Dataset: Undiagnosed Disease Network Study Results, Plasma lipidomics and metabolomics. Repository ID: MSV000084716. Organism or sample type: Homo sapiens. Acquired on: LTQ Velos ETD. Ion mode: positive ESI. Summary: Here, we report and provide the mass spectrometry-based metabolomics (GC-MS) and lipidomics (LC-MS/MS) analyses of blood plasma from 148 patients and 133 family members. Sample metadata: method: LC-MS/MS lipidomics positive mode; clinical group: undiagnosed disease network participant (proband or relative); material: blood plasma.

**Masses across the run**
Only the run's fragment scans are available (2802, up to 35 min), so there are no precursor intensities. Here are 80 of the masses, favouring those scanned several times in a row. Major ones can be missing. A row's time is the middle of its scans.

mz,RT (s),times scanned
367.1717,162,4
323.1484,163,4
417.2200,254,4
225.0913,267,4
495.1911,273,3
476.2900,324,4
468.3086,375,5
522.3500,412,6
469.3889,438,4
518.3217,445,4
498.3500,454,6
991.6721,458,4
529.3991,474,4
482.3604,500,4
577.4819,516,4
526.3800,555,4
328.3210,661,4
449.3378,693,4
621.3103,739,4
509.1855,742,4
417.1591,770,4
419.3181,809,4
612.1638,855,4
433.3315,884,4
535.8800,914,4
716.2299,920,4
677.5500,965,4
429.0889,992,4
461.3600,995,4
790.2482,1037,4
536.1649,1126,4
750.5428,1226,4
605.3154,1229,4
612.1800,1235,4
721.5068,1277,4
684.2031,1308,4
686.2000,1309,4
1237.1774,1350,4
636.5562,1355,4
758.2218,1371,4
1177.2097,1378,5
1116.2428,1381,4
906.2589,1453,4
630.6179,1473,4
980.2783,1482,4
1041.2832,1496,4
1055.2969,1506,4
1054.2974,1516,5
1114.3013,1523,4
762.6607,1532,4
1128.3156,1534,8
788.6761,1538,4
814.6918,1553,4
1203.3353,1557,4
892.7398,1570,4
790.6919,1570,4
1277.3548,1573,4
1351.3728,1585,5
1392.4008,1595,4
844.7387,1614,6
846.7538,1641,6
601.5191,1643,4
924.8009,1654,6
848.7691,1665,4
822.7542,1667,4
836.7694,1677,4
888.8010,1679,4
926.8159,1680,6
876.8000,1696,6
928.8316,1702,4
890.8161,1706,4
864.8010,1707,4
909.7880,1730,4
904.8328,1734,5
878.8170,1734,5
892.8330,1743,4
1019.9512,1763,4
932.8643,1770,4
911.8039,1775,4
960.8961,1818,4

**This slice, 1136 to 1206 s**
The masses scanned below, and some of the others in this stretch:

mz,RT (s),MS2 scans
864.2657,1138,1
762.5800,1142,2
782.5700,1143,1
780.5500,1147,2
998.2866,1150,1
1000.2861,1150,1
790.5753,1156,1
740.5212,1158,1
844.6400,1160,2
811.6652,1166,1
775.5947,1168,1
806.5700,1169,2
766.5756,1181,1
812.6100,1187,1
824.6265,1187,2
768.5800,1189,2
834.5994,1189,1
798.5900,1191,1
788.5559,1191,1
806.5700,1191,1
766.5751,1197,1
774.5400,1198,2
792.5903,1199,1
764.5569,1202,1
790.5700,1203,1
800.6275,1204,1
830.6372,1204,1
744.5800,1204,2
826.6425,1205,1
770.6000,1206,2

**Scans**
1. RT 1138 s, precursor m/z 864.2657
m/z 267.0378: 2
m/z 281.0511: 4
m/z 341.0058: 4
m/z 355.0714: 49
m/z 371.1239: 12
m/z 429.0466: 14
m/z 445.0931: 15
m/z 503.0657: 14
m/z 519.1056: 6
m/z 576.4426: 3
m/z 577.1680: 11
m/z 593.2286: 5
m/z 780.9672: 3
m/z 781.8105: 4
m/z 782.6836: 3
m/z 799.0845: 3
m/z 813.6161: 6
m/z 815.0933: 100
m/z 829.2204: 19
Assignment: Reads as siloxane background ion. This scan alone may not settle the call. Estimated probability 0.93.

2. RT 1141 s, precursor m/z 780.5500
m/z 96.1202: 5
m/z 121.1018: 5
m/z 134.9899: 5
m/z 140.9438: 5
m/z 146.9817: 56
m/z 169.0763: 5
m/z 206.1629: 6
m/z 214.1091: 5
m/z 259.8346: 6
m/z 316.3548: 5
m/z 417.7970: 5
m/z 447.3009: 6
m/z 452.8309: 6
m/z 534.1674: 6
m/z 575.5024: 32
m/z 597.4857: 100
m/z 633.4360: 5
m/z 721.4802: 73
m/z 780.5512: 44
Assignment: Likely formula C42H80NO8P ([M+Na]+, ion C42H80NNaO8P+). Estimated probability 0.80. Likely class: Glycerophospholipids.
Fragment ions: 121.1018 C9H13+ | 146.9817 C2H5NaO4P+ | 447.3009 C25H45NaO3P+ | 721.4802 C39H71NaO8P+ loss of C3H9N | 780.5512 C42H80NNaO8P+ (precursor)

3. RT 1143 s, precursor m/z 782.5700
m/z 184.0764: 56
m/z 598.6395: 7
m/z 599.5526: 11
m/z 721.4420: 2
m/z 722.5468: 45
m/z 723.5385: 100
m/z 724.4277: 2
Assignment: Ion formula probably C44H81NO8P+. Estimated probability 0.81. Likely class: Glycerophospholipids.
Fragment ions: 184.0764 C12H10NO+ | 599.5526 C37H76O3P+ loss of C7H5NO5 | 722.5468 C42H77NO6P+ loss of C2H4O2

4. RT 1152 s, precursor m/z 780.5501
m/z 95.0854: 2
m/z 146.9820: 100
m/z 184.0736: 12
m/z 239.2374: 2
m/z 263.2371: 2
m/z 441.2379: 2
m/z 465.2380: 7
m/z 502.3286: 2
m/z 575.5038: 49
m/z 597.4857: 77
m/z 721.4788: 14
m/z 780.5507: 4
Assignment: Likely formula C42H80NO8P ([M+Na]+, ion C42H80NNaO8P+). Estimated probability 0.83. Likely class: Glycerophospholipids.
Fragment ions: 146.9820 C2H5NaO4P+ | 465.2380 C23H39NaO6P+ | 575.5038 C37H67O4+ | 721.4788 C39H71NaO8P+ loss of C3H9N | 780.5507 C42H80NNaO8P+ (precursor)

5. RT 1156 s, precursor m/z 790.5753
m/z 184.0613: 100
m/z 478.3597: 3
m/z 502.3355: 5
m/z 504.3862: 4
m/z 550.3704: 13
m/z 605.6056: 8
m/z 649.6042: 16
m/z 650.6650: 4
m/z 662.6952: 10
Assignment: Probably PC O-38:7, C46H80NO7P, as [M+H]+. This scan alone may not settle the call. Estimated probability 0.76.
Fragment ions: 184.0613 C8H10NO4+

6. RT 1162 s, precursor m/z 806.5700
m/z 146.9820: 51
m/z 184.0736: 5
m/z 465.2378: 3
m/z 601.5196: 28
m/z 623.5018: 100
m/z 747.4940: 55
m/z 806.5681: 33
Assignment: Probably PC 36:3, C44H82NO8P, as [M+Na]+. Estimated probability 0.83.
Fragment ions: 146.9820 C2H5NaO4P+ | 601.5196 C39H69O4+ | 747.4940 C41H73NaO8P+ loss of C3H9N | 806.5681 C44H82NNaO8P+ (precursor)

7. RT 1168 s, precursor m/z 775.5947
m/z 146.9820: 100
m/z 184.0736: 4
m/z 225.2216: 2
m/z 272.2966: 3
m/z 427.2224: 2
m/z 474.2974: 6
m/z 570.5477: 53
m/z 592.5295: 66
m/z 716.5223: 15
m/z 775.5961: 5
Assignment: Ion formula probably C42H84N2O8P+. This scan alone may not settle the call. Estimated probability 0.76.
Fragment ions: 184.0736 C5H15NO4P+ | 474.2974 C24H45NO6P+ | 570.5477 C35H72NO4+ | 592.5295 C37H70NO4+ loss of C5H14NO4P | 716.5223 C39H75NO8P+ loss of C3H9N | 775.5961 C42H84N2O8P+ (precursor)

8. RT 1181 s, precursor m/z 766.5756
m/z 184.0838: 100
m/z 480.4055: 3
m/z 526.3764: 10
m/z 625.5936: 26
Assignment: Ion formula probably C44H81NO7P+. Much of the strong signal is not assigned to this ion.

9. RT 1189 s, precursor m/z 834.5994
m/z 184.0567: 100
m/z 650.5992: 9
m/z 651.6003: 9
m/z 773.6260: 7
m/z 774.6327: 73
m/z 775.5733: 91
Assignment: Ion formula probably C48H85NO8P+. This scan alone may not settle the call. Much of the strong signal is not assigned to this ion.

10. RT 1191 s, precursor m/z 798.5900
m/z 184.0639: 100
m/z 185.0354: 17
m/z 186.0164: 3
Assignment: Ion formula probably C45H83NO8P+. The selected precursor is its M+2 isotope peak. Estimated probability 0.67.

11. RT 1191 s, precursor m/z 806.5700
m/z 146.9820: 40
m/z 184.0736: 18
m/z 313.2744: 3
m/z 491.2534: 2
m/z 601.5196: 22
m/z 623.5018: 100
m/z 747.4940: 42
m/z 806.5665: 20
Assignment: Probably PC 36:3, C44H82NO8P, as [M+Na]+. Estimated probability 0.84.
Fragment ions: 146.9820 C2H5NaO4P+ | 601.5196 C39H69O4+ | 747.4940 C41H73NaO8P+ loss of C3H9N | 806.5665 C44H82NNaO8P+ (precursor)

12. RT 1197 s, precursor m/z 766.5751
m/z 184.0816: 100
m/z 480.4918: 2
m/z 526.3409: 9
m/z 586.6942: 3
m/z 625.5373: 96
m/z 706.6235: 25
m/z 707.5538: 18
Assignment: Ion formula probably C44H81NO7P+. This scan alone may not settle the call.

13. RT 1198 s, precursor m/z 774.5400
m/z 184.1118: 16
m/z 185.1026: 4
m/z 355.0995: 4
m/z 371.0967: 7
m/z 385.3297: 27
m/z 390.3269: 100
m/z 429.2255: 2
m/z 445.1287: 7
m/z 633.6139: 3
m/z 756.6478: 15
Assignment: The ion is C45H77NO7P+. Estimated probability 0.97. Likely class: Glycerophospholipids. This scan alone may not settle the call.
Fragment ions: 184.1118 C13H14N+

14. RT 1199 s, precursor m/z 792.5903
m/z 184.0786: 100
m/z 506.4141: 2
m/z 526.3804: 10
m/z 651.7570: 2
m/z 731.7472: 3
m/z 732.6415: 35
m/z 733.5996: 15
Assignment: Ion formula probably C46H83NO7P+. This scan alone may not settle the call. Much of the strong signal is not assigned to this ion.

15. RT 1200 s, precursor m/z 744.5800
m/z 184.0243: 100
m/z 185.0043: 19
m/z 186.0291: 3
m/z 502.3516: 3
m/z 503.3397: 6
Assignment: Ion formula probably C42H81NO7P+. The selected precursor is its M+2 isotope peak.

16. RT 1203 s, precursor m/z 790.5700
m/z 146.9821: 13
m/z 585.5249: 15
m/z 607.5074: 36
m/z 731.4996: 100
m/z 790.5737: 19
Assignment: Likely formula C44H82NO7P ([M+Na]+, ion C44H82NNaO7P+). Estimated probability 0.77. Likely class: Glycerophospholipids.
Fragment ions: 146.9821 C2H5NaO4P+ | 585.5249 C39H69O3+ | 731.4996 C41H73NaO7P+ loss of C3H9N | 790.5737 C44H82NNaO7P+ (precursor)

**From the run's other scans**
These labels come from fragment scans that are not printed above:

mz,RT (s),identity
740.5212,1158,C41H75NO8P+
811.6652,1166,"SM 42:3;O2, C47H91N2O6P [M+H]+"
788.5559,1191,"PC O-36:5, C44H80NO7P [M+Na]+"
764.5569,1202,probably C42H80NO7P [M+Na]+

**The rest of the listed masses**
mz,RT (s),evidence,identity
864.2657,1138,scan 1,probably a siloxane background ion
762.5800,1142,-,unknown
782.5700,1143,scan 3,tentatively C44H81NO8P+
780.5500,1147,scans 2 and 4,probably C42H80NO8P [M+Na]+
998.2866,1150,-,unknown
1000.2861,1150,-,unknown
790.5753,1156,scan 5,"likely PC O-38:7, C46H80NO7P [M+H]+"
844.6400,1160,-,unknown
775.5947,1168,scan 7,tentatively C42H84N2O8P+
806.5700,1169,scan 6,"likely PC 36:3, C44H82NO8P [M+Na]+"
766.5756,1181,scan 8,tentatively C44H81NO7P+ (the spectrum may be mixed)
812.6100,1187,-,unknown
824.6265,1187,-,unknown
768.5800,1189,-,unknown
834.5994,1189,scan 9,tentatively C48H85NO8P+ (the spectrum may be mixed)
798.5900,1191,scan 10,perhaps an isotope peak of C45H83NO8P+
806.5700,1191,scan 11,"likely PC 36:3, C44H82NO8P [M+Na]+"
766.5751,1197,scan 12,tentatively C44H81NO7P+
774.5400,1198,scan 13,probably C45H77NO7P+
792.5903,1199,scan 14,tentatively C46H83NO7P+ (the spectrum may be mixed)
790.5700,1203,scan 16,probably C44H82NO7P [M+Na]+
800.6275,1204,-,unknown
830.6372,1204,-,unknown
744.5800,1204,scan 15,perhaps an isotope peak of C42H81NO7P+
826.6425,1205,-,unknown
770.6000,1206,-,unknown